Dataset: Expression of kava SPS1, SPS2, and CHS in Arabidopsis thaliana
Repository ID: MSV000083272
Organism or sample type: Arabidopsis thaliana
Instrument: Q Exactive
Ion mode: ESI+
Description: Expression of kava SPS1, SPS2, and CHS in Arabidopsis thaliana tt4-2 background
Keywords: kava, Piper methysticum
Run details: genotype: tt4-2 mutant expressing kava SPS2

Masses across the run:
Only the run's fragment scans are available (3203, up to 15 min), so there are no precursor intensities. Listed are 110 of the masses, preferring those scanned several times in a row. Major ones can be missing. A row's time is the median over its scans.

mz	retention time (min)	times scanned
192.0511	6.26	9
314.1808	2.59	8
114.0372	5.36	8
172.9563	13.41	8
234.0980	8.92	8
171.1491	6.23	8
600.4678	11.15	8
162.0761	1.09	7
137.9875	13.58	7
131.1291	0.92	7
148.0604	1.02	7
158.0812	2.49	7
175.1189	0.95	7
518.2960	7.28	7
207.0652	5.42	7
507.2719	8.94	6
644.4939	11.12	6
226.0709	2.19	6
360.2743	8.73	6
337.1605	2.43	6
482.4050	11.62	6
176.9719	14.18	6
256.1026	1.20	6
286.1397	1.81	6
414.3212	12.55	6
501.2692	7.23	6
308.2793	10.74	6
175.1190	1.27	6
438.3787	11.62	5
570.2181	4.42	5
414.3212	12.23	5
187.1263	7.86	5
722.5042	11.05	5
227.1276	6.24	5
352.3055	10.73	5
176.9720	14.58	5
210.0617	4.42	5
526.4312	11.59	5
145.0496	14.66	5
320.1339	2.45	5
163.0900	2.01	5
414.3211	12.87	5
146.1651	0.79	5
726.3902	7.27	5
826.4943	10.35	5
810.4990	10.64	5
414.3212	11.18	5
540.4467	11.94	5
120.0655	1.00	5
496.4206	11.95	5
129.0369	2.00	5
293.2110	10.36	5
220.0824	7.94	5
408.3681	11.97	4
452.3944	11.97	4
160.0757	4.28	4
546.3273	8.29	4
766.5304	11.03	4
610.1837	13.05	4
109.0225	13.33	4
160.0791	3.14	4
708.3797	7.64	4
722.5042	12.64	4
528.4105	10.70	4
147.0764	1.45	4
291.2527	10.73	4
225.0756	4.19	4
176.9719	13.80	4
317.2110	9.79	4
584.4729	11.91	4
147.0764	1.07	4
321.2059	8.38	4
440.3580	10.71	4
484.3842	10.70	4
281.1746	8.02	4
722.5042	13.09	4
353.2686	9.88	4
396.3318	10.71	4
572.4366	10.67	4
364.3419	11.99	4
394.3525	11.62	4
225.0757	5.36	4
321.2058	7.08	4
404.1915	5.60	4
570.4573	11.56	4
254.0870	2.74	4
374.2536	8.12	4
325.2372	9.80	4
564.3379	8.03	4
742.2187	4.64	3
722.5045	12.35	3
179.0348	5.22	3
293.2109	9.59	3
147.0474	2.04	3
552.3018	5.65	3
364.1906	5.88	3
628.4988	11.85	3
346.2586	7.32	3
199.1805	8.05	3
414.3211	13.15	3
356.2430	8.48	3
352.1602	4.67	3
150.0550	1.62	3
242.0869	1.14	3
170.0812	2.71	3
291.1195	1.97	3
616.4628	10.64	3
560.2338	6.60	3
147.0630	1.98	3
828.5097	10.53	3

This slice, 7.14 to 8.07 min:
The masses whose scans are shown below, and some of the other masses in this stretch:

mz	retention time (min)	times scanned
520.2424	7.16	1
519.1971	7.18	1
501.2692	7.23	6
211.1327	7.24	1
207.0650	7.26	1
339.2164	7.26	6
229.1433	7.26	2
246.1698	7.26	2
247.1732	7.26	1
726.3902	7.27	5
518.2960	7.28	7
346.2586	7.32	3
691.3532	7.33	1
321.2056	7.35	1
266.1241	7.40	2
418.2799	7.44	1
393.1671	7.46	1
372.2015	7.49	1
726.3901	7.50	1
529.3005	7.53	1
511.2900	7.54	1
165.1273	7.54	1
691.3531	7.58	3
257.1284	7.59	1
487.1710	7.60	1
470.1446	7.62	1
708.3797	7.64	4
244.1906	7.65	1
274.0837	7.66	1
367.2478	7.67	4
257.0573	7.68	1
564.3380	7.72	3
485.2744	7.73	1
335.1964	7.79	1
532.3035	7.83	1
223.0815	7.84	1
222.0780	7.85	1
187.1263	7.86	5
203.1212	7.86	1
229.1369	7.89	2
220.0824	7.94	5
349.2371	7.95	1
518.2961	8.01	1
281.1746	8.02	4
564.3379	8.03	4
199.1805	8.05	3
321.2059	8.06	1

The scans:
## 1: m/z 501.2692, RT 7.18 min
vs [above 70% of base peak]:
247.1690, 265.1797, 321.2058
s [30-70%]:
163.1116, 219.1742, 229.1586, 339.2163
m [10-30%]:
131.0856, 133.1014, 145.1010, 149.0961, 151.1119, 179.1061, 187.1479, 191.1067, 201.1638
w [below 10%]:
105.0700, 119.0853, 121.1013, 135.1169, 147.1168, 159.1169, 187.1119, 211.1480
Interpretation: Ion C25H41O10+, likely [M+H]+ of C25H40O10; structure open. (p = 0.96).
Peaks:
  m/z 339.2163 C19H31O5+
  m/z 321.2058 C19H29O4+
  m/z 265.1797 C16H25O3+
  m/z 247.1690 C16H23O2+
  m/z 229.1586 C16H21O+
  m/z 219.1742 C15H23O+
  m/z 211.1480 C16H19+
  m/z 201.1638 C15H21+
  m/z 191.1067 C12H15O2+
  m/z 187.1479 C14H19+
  m/z 187.1119 C13H15O+
  m/z 179.1061 C11H15O2+
  m/z 163.1116 C11H15O+
  m/z 159.1169 C12H15+
  m/z 151.1119 C10H15O+
  m/z 149.0961 C10H13O+
  m/z 147.1168 C11H15+
  m/z 145.1010 C11H13+
  m/z 135.1169 C10H15+
  m/z 133.1014 C10H13+
  m/z 131.0856 C10H11+
  m/z 121.1013 C9H13+
  m/z 119.0853 C9H11+
  m/z 105.0700 C8H9+

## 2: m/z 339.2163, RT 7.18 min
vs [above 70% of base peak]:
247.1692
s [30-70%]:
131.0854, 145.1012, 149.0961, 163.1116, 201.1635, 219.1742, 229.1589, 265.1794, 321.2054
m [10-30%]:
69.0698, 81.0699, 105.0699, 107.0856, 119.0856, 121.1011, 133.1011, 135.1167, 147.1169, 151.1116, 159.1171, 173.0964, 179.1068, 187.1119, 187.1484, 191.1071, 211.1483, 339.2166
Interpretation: Ion formula C19H31O5+; adduct and structure open. (p = 1.00).
Peaks:
  m/z 339.2166 precursor
  m/z 321.2054 C19H29O4+ (loss of H2O)
  m/z 265.1794 C16H25O3+ (loss of C3H6O2)
  m/z 247.1692 C16H23O2+ (loss of C3H8O3)
  m/z 229.1589 C16H21O+
  m/z 219.1742 C15H23O+
  m/z 211.1483 C16H19+
  m/z 201.1635 C15H21+
  m/z 191.1071 C12H15O2+
  m/z 187.1484 C14H19+
  m/z 179.1068 C11H15O2+
  m/z 173.0964 C12H13O+
  m/z 163.1116 C11H15O+
  m/z 159.1171 C12H15+
  m/z 151.1116 C10H15O+
  m/z 149.0961 C10H13O+
  m/z 147.1169 C11H15+
  m/z 145.1012 C11H13+
  m/z 135.1167 C10H15+
  m/z 133.1011 C10H13+
  m/z 131.0854 C10H11+
  m/z 121.1011 C9H13+
  m/z 119.0856 C9H11+
  m/z 107.0856 C8H11+
  m/z 105.0699 C8H9+
  m/z 81.0699 C6H9+
  m/z 69.0698 C5H9+

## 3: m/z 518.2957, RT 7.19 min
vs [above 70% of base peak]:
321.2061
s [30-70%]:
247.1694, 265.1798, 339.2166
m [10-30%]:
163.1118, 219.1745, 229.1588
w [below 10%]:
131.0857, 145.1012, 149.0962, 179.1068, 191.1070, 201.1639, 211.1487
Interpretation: Appears at about the same time as scan 1, and the two masses fit one molecule, C25H40O10, as [M+H]+ there and [M+NH4]+ here. That would make the ion C25H44NO10+.
Peaks:
  m/z 339.2166 C19H31O5+
  m/z 321.2061 C19H29O4+
  m/z 265.1798 C16H25O3+
  m/z 247.1694 C16H23O2+
  m/z 229.1588 C16H21O+
  m/z 219.1745 C15H23O+
  m/z 211.1487 C16H19+
  m/z 201.1639 C15H21+
  m/z 191.1070 C12H15O2+
  m/z 179.1068 C11H15O2+
  m/z 163.1118 C11H15O+
  m/z 149.0962 C10H13O+
  m/z 145.1012 C11H13+
  m/z 131.0857 C10H11+

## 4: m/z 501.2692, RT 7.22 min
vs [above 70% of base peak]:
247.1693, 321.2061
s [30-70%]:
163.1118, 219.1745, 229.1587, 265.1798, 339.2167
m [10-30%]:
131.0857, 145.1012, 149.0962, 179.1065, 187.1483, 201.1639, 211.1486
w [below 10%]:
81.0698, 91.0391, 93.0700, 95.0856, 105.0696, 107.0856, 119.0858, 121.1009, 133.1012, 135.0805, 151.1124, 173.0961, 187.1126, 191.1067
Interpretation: Ion C25H41O10+, likely [M+H]+ of C25H40O10; structure open. (p = 0.96).
Peaks:
  m/z 339.2167 C19H31O5+
  m/z 321.2061 C19H29O4+
  m/z 265.1798 C16H25O3+
  m/z 247.1693 C16H23O2+
  m/z 229.1587 C16H21O+
  m/z 219.1745 C15H23O+
  m/z 211.1486 C16H19+
  m/z 201.1639 C15H21+
  m/z 191.1067 C12H15O2+
  m/z 187.1483 C14H19+
  m/z 187.1126 C13H15O+
  m/z 179.1065 C11H15O2+
  m/z 173.0961 C12H13O+
  m/z 163.1118 C11H15O+
  m/z 151.1124 C10H15O+
  m/z 149.0962 C10H13O+
  m/z 145.1012 C11H13+
  m/z 135.0805 C9H11O+
  m/z 133.1012 C10H13+
  m/z 131.0857 C10H11+
  m/z 121.1009 C9H13+
  m/z 119.0858 C9H11+
  m/z 107.0856 C8H11+
  m/z 105.0696 C8H9+
  m/z 95.0856 C7H11+
  m/z 93.0700 C7H9+
  m/z 91.0391 C3H7O3+
  m/z 81.0698 C6H9+

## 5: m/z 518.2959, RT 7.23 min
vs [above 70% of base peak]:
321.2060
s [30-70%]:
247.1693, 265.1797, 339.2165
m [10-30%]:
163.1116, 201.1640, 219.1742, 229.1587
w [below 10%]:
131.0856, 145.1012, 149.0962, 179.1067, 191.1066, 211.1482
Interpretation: Elutes with scan 1, and the two masses fit one molecule, C25H40O10, as [M+H]+ there and [M+NH4]+ here. So this ion is probably C25H44NO10+.
Peaks:
  m/z 339.2165 C19H31O5+
  m/z 321.2060 C19H29O4+
  m/z 265.1797 C16H25O3+
  m/z 247.1693 C16H23O2+
  m/z 229.1587 C16H21O+
  m/z 219.1742 C15H23O+
  m/z 211.1482 C16H19+
  m/z 201.1640 C15H21+
  m/z 191.1066 C12H15O2+
  m/z 179.1067 C11H15O2+
  m/z 163.1116 C11H15O+
  m/z 149.0962 C10H13O+
  m/z 145.1012 C11H13+
  m/z 131.0856 C10H11+

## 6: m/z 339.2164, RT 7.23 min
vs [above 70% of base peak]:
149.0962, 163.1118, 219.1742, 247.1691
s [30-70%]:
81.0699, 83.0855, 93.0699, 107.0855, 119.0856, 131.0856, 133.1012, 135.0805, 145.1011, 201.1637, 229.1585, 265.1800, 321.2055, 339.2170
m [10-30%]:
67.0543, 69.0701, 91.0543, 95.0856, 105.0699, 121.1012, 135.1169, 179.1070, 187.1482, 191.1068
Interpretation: Ion formula C19H31O5+; adduct and structure open. (p = 1.00).
Peaks:
  m/z 339.2170 precursor
  m/z 321.2055 C19H29O4+ (loss of H2O)
  m/z 265.1800 C16H25O3+ (loss of C3H6O2)
  m/z 247.1691 C16H23O2+ (loss of C3H8O3)
  m/z 229.1585 C16H21O+
  m/z 219.1742 C15H23O+
  m/z 201.1637 C15H21+
  m/z 191.1068 C12H15O2+
  m/z 187.1482 C14H19+
  m/z 179.1070 C11H15O2+
  m/z 163.1118 C11H15O+
  m/z 149.0962 C10H13O+
  m/z 145.1011 C11H13+
  m/z 135.1169 C10H15+
  m/z 135.0805 C9H11O+
  m/z 133.1012 C10H13+
  m/z 131.0856 C10H11+
  m/z 121.1012 C9H13+
  m/z 119.0856 C9H11+
  m/z 107.0855 C8H11+
  m/z 105.0699 C8H9+
  m/z 95.0856 C7H11+
  m/z 93.0699 C7H9+
  m/z 91.0543 C7H7+
  m/z 83.0855 C6H11+
  m/z 81.0699 C6H9+
  m/z 69.0701 C5H9+
  m/z 67.0543 C5H7+

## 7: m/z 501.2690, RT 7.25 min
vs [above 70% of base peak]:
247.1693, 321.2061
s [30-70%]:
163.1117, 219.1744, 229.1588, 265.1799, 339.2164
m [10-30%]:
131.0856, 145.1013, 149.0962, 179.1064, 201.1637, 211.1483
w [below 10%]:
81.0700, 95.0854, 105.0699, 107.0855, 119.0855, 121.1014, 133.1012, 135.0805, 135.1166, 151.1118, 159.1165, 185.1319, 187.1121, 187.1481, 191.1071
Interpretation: Ion C25H41O10+, likely [M+H]+ of C25H40O10; structure open. (p = 0.96).
Peaks:
  m/z 339.2164 C19H31O5+
  m/z 321.2061 C19H29O4+
  m/z 265.1799 C16H25O3+
  m/z 247.1693 C16H23O2+
  m/z 229.1588 C16H21O+
  m/z 219.1744 C15H23O+
  m/z 211.1483 C16H19+
  m/z 201.1637 C15H21+
  m/z 191.1071 C12H15O2+
  m/z 187.1481 C14H19+
  m/z 187.1121 C13H15O+
  m/z 185.1319 C14H17+
  m/z 179.1064 C11H15O2+
  m/z 163.1117 C11H15O+
  m/z 159.1165 C12H15+
  m/z 151.1118 C10H15O+
  m/z 149.0962 C10H13O+
  m/z 145.1013 C11H13+
  m/z 135.1166 C10H15+
  m/z 135.0805 C9H11O+
  m/z 133.1012 C10H13+
  m/z 131.0856 C10H11+
  m/z 121.1014 C9H13+
  m/z 119.0855 C9H11+
  m/z 107.0855 C8H11+
  m/z 105.0699 C8H9+
  m/z 95.0854 C7H11+
  m/z 81.0700 C6H9+

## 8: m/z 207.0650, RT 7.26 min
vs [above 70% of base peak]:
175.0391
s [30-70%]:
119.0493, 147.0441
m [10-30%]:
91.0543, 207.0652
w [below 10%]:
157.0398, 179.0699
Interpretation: Ion formula C11H11O4+; adduct and structure open. (p = 1.00). Class: Cinnamic acids and derivatives. May be an in-source fragment.
Peaks:
  m/z 207.0652 precursor
  m/z 179.0699 C10H11O3+ (loss of CO)
  m/z 175.0391 C10H7O3+ (loss of CH4O)
  m/z 147.0441 C9H7O2+ (loss of C2H4O2)
  m/z 119.0493 C8H7O+ (loss of C3H4O3)
  m/z 91.0543 C7H7+

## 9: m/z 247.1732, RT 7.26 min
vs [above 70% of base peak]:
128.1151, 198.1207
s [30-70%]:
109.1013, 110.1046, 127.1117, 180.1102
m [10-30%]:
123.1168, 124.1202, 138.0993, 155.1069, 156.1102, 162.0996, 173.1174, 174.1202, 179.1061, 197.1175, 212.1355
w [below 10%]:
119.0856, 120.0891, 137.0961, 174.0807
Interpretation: Ion formula C12H24NO4+; adduct and structure open. What was isolated is the M+1 isotope of that ion.

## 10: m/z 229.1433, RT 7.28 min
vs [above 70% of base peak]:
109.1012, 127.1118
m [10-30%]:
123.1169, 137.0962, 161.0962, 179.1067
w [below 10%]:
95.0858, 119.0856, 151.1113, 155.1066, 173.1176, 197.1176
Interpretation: Ion C12H21O4+, likely [M+H]+ of C12H20O4; structure open. (p = 0.99). Class: Keto acids and derivatives.
Peaks:
  m/z 197.1176 C11H17O3+ (loss of CH4O)
  m/z 179.1067 C11H15O2+
  m/z 173.1176 C9H17O3+ (loss of C3H4O)
  m/z 161.0962 C11H13O+
  m/z 155.1066 C9H15O2+ (loss of C3H6O2)
  m/z 151.1113 C10H15O+ (loss of C2H6O3)
  m/z 137.0962 C9H13O+ (loss of C3H8O3)
  m/z 127.1118 C8H15O+
  m/z 123.1169 C9H15+
  m/z 119.0856 C9H11+
  m/z 109.1012 C8H13+
  m/z 95.0858 C7H11+

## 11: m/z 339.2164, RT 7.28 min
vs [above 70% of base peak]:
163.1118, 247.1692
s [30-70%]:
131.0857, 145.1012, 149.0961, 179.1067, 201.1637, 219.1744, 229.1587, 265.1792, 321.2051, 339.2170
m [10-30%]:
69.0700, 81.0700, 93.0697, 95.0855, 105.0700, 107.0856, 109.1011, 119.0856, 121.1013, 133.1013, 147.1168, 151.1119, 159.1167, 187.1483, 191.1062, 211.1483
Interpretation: Ion formula C19H31O5+; adduct and structure open. (p = 1.00).
Peaks:
  m/z 339.2170 precursor
  m/z 265.1792 C16H25O3+ (loss of C3H6O2)
  m/z 247.1692 C16H23O2+ (loss of C3H8O3)
  m/z 229.1587 C16H21O+
  m/z 219.1744 C15H23O+
  m/z 211.1483 C16H19+
  m/z 201.1637 C15H21+
  m/z 191.1062 C12H15O2+
  m/z 187.1483 C14H19+
  m/z 179.1067 C11H15O2+
  m/z 163.1118 C11H15O+
  m/z 159.1167 C12H15+
  m/z 151.1119 C10H15O+
  m/z 149.0961 C10H13O+
  m/z 147.1168 C11H15+
  m/z 145.1012 C11H13+
  m/z 133.1013 C10H13+
  m/z 131.0857 C10H11+
  m/z 121.1013 C9H13+
  m/z 119.0856 C9H11+
  m/z 109.1011 C8H13+
  m/z 107.0856 C8H11+
  m/z 105.0700 C8H9+
  m/z 95.0855 C7H11+
  m/z 93.0697 C7H9+
  m/z 81.0700 C6H9+
  m/z 69.0700 C5H9+

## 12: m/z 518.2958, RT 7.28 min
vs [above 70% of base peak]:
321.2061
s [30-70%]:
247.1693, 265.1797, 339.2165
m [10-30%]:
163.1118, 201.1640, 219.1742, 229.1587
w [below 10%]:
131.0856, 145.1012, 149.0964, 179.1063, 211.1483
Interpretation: Elutes with scan 1, and together they fit one molecule, C25H40O10, as [M+H]+ there and [M+NH4]+ here. So this ion is probably C25H44NO10+.
Peaks:
  m/z 339.2165 C19H31O5+
  m/z 321.2061 C19H29O4+
  m/z 265.1797 C16H25O3+
  m/z 247.1693 C16H23O2+
  m/z 229.1587 C16H21O+
  m/z 219.1742 C15H23O+
  m/z 211.1483 C16H19+
  m/z 201.1640 C15H21+
  m/z 179.1063 C11H15O2+
  m/z 163.1118 C11H15O+
  m/z 149.0964 C10H13O+
  m/z 145.1012 C11H13+
  m/z 131.0856 C10H11+

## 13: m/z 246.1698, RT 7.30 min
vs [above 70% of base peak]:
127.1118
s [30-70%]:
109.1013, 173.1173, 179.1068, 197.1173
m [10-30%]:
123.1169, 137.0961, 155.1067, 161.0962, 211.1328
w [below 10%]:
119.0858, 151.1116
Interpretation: Elutes with scan 10, and the two masses fit one molecule, C12H20O4, as [M+H]+ there and [M+NH4]+ here. The ion is then C12H24NO4+.
Peaks:
  m/z 211.1328 C12H19O3+ (loss of H2O + NH3)
  m/z 197.1173 C11H17O3+
  m/z 179.1068 C11H15O2+
  m/z 173.1173 C9H17O3+ (loss of C3H7NO)
  m/z 161.0962 C11H13O+
  m/z 155.1067 C9H15O2+ (loss of C3H9NO2)
  m/z 151.1116 C10H15O+
  m/z 137.0961 C9H13O+
  m/z 127.1118 C8H15O+
  m/z 123.1169 C9H15+
  m/z 119.0858 C9H11+
  m/z 109.1013 C8H13+

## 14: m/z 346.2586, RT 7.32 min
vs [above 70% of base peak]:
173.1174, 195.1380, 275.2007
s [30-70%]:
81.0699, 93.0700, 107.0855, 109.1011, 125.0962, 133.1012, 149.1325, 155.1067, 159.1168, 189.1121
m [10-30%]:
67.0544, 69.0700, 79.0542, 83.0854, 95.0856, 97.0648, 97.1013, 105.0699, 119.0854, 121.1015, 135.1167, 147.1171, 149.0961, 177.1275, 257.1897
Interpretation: Ion C18H36NO5+, likely [M+NH4]+ of C18H32O5; structure open. (p = 0.99). Class: Fatty Acyls.
Peaks:
  m/z 275.2007 C18H27O2+
  m/z 257.1897 C18H25O+
  m/z 189.1121 C9H17O4+
  m/z 177.1275 C12H17O+
  m/z 173.1174 C9H17O3+
  m/z 159.1168 C12H15+
  m/z 155.1067 C9H15O2+
  m/z 149.1325 C11H17+
  m/z 149.0961 C10H13O+
  m/z 147.1171 C11H15+
  m/z 135.1167 C10H15+
  m/z 133.1012 C10H13+
  m/z 125.0962 C8H13O+
  m/z 121.1015 C9H13+
  m/z 119.0854 C9H11+
  m/z 109.1011 C8H13+
  m/z 107.0855 C8H11+
  m/z 105.0699 C8H9+
  m/z 97.1013 C7H13+
  m/z 97.0648 C6H9O+
  m/z 95.0856 C7H11+
  m/z 93.0700 C7H9+
  m/z 83.0854 C6H11+
  m/z 81.0699 C6H9+
  m/z 79.0542 C6H7+
  m/z 69.0700 C5H9+
  m/z 67.0544 C5H7+

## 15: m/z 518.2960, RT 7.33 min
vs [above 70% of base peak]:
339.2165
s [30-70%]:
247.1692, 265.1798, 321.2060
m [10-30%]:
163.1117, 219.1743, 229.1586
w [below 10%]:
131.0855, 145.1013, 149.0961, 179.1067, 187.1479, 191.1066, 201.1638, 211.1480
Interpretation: Appears at about the same time as scan 1, and the two masses fit one molecule, C25H40O10, as [M+H]+ there and [M+NH4]+ here. So this ion is probably C25H44NO10+.
Peaks:
  m/z 339.2165 C19H31O5+
  m/z 321.2060 C19H29O4+
  m/z 265.1798 C16H25O3+
  m/z 247.1692 C16H23O2+
  m/z 229.1586 C16H21O+
  m/z 219.1743 C15H23O+
  m/z 211.1480 C16H19+
  m/z 201.1638 C15H21+
  m/z 191.1066 C12H15O2+
  m/z 187.1479 C14H19+
  m/z 179.1067 C11H15O2+
  m/z 163.1117 C11H15O+
  m/z 149.0961 C10H13O+
  m/z 145.1013 C11H13+
  m/z 131.0855 C10H11+

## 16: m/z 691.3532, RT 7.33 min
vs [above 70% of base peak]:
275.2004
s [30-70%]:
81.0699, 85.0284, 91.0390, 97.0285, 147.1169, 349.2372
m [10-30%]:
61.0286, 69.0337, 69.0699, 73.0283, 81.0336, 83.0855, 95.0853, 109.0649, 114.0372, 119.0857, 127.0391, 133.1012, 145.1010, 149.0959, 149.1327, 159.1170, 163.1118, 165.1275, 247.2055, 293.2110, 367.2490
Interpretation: Ion formula C33H55O15+; adduct and structure open. (p = 0.90).
Peaks:
  m/z 367.2490 C21H35O5+
  m/z 349.2372 C21H33O4+
  m/z 293.2110 C18H29O3+
  m/z 275.2004 C18H27O2+
  m/z 247.2055 C17H27O+
  m/z 165.1275 C11H17O+
  m/z 163.1118 C11H15O+
  m/z 159.1170 C12H15+
  m/z 149.1327 C11H17+
  m/z 149.0959 C10H13O+
  m/z 147.1169 C11H15+
  m/z 145.1010 C11H13+
  m/z 133.1012 C10H13+
  m/z 127.0391 C6H7O3+
  m/z 119.0857 C9H11+
  m/z 109.0649 C7H9O+
  m/z 97.0285 C5H5O2+
  m/z 95.0853 C7H11+
  m/z 91.0390 C3H7O3+
  m/z 85.0284 C4H5O2+
  m/z 83.0855 C6H11+
  m/z 81.0699 C6H9+
  m/z 81.0336 C5H5O+
  m/z 73.0283 C3H5O2+
  m/z 69.0699 C5H9+
  m/z 69.0337 C4H5O+
  m/z 61.0286 C2H5O2+

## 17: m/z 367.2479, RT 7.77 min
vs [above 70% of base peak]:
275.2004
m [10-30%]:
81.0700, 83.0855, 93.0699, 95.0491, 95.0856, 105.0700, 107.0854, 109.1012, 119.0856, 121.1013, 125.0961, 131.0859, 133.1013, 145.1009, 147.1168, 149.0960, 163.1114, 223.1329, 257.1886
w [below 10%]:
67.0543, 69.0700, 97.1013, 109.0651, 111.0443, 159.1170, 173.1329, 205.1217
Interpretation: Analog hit: FA 18:2;O3 | [M+H-H2O]+ | delta +56.0262 | +C3H4O. Ion formula C21H35O5+. The link is tentative.
Peaks:
  m/z 275.2004 C18H27O2+ (loss of C3H8O3)
  m/z 205.1217 C13H17O2+
  m/z 173.1329 C13H17+
  m/z 163.1114 C11H15O+
  m/z 159.1170 C12H15+
  m/z 149.0960 C10H13O+
  m/z 147.1168 C11H15+
  m/z 145.1009 C11H13+
  m/z 133.1013 C10H13+
  m/z 131.0859 C10H11+
  m/z 125.0961 C8H13O+
  m/z 121.1013 C9H13+
  m/z 119.0856 C9H11+
  m/z 109.1012 C8H13+
  m/z 109.0651 C7H9O+
  m/z 107.0854 C8H11+
  m/z 105.0700 C8H9+
  m/z 97.1013 C7H13+
  m/z 95.0856 C7H11+
  m/z 95.0491 C6H7O+
  m/z 93.0699 C7H9+
  m/z 83.0855 C6H11+
  m/z 81.0700 C6H9+
  m/z 69.0700 C5H9+
  m/z 67.0543 C5H7+

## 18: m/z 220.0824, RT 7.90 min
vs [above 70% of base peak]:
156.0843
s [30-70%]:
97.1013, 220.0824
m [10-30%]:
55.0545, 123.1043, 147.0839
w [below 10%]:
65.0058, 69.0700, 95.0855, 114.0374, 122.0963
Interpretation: C9H17NOS2, seen as [M+H]+. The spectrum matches 7-Methylsulfinylheptyl isothiocyanate, C(CCCCN=C=S)CCS(C)=O (MSI level 2). Class: Sulfoxides.
Peaks:
  m/z 220.0824 precursor
  m/z 156.0843 C8H14NS+ from *CCCCCCCN=C=S
  m/z 147.0839 C7H15OS+ from *CCCCCCS(C)=O
  m/z 122.0963 C8H12N+
  m/z 114.0374 C5H8NS+ from *CCCCN=C=S
  m/z 97.1013 C7H13+
  m/z 95.0855 C7H11+
  m/z 69.0700 C5H9+
  m/z 65.0058 CH5OS+
  m/z 55.0545 C4H7+

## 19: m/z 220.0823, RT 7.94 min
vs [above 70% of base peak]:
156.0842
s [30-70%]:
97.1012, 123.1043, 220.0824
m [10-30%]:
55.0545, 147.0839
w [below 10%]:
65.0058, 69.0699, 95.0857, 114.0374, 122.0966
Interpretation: Level 2: 7-Methylsulfinylheptyl isothiocyanate | C9H17NOS2 | [M+H]+ | CS(=O)CCCCCCCN=C=S. Belongs to Sulfoxides.
Peaks:
  m/z 220.0824 precursor
  m/z 156.0842 C8H14NS+ from *CCCCCCCN=C=S
  m/z 147.0839 C7H15OS+ from *CCCCCCS(C)=O
  m/z 122.0966 C8H12N+
  m/z 114.0374 C5H8NS+ from *CCCCN=C=S
  m/z 97.1012 C7H13+
  m/z 95.0857 C7H11+
  m/z 69.0699 C5H9+
  m/z 65.0058 CH5OS+
  m/z 55.0545 C4H7+

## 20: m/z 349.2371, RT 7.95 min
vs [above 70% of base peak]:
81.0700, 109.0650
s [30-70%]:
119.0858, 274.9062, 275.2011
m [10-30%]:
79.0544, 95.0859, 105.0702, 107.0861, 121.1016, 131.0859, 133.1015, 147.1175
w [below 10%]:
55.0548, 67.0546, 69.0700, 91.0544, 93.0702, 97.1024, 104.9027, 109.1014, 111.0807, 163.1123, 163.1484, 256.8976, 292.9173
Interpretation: Ion formula C21H33O4+; adduct and structure open. (p = 1.00).
Peaks:
  m/z 275.2011 C18H27O2+ (loss of C3H6O2)
  m/z 163.1484 C12H19+
  m/z 163.1123 C11H15O+
  m/z 147.1175 C11H15+
  m/z 133.1015 C10H13+
  m/z 131.0859 C10H11+
  m/z 121.1016 C9H13+
  m/z 119.0858 C9H11+
  m/z 111.0807 C7H11O+
  m/z 109.1014 C8H13+
  m/z 109.0650 C7H9O+
  m/z 107.0861 C8H11+
  m/z 105.0702 C8H9+
  m/z 95.0859 C7H11+
  m/z 93.0702 C7H9+
  m/z 91.0544 C7H7+
  m/z 81.0700 C6H9+
  m/z 79.0544 C6H7+
  m/z 69.0700 C5H9+
  m/z 67.0546 C5H7+
  m/z 55.0548 C4H7+

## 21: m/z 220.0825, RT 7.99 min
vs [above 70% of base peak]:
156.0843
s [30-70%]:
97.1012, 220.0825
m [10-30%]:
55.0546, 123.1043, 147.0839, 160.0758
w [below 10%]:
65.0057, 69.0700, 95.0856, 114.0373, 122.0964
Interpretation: Tentative: 7-Methylsulfinylheptyl isothiocyanate (C9H17NOS2, [M+H]+), CS(=O)CCCCCCCN=C=S, or a close isomer. Class: Organosulfur compounds / Sulfoxides.
Peaks:
  m/z 220.0825 precursor
  m/z 156.0843 C8H14NS+ (loss of CH4OS)
  m/z 147.0839 C7H15OS+ (loss of C2H3NS)
  m/z 122.0964 C8H12N+
  m/z 114.0373 C5H8NS+
  m/z 97.1012 C7H13+
  m/z 95.0856 C7H11+
  m/z 69.0700 C5H9+
  m/z 65.0057 CH5OS+
  m/z 55.0546 C4H7+

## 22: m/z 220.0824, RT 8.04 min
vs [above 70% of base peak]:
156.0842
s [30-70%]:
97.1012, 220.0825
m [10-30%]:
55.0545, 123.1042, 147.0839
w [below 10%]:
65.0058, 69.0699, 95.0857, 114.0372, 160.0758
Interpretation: Putatively 7-Methylsulfinylheptyl isothiocyanate (C9H17NOS2, [M+H]+): CS(=O)CCCCCCCN=C=S Isomers are not excluded. (Sulfoxides).
Peaks:
  m/z 220.0825 precursor
  m/z 156.0842 C8H14NS+ from *CCCCCCCN=C=S
  m/z 147.0839 C7H15OS+ from *CCCCCCS(C)=O
  m/z 114.0372 C5H8NS+ from *CCCCN=C=S
  m/z 97.1012 C7H13+
  m/z 95.0857 C7H11+
  m/z 69.0699 C5H9+
  m/z 65.0058 CH5OS+
  m/z 55.0545 C4H7+

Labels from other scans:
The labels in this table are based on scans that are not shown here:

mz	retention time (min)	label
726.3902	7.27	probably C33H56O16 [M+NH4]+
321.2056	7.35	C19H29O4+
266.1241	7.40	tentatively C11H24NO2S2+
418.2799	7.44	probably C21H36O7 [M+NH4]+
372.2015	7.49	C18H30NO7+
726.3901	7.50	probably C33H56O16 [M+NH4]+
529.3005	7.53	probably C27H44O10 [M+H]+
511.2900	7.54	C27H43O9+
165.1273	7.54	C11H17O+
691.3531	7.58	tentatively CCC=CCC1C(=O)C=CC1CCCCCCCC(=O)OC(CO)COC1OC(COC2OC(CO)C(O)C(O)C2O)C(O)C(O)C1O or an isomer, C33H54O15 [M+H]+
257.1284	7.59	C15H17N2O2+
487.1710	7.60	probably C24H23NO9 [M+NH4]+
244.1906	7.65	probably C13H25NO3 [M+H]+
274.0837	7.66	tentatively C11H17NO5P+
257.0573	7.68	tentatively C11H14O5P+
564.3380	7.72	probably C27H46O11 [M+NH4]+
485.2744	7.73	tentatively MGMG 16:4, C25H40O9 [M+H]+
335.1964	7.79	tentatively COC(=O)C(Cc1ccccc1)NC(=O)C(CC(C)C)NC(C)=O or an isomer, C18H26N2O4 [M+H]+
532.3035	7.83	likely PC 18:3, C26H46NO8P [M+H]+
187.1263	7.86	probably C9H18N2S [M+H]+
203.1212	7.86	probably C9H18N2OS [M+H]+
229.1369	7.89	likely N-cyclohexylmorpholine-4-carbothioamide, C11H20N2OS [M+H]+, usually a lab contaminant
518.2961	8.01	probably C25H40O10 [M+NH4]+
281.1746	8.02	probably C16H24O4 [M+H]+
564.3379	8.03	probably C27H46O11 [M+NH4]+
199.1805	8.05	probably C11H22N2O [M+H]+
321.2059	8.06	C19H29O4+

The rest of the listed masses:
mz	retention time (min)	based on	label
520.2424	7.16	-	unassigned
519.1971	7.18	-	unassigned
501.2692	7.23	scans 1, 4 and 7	probably C25H40O10 [M+H]+
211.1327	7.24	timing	probably [M+H-H2O]+ of the molecule that gives 229.1433 (C12H20O4)
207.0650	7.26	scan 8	C11H11O4+
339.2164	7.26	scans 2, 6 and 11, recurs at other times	C19H31O5+ (perhaps background, or a peak's tail)
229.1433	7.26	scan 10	probably C12H20O4 [M+H]+
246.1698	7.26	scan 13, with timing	probably [M+NH4]+ of the molecule that gives 229.1433 (C12H20O4)
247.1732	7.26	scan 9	perhaps an isotope peak of C12H24NO4+
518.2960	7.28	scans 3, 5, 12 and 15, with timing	probably [M+NH4]+ of the molecule that gives 501.2692 (C25H40O10)
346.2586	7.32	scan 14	probably C18H32O5 [M+NH4]+
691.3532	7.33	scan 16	C33H55O15+
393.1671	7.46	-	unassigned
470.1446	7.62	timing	probably [M+H]+ of the molecule that gives 487.1710 (C24H23NO9)
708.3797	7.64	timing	probably [M+NH4]+ of the molecule that gives 691.3531 (C33H54O15)
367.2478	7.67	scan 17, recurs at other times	C21H35O5+ (perhaps background, or a peak's tail)
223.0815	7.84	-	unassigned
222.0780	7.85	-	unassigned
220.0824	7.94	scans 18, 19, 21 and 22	putatively 7-Methylsulfinylheptyl isothiocyanate, C9H17NOS2 [M+H]+
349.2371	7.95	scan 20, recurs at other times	C21H33O4+ (perhaps background, or a peak's tail)

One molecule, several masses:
- At 7.23 min, 2 masses probably come from one molecule, C25H40O10: 501.2692 [M+H]+ and 518.2960 [M+NH4]+.
- At 7.26 min, 3 masses probably come from one molecule, C12H20O4: 229.1433 [M+H]+, 246.1698 [M+NH4]+ and 211.1327 [M+H-H2O]+.
- At 7.58 min, 2 masses probably come from one molecule, tentatively CCC=CCC1C(=O)C=CC1CCCCCCCC(=O)OC(CO)COC1OC(COC2OC(CO)C(O)C(O)C2O)C(O)C(O)C1O or an isomer (C33H54O15): 691.3531 [M+H]+ and 708.3797 [M+NH4]+.
- At 7.60 min, 2 masses probably come from one molecule, C24H23NO9: 487.1710 [M+NH4]+ and 470.1446 [M+H]+.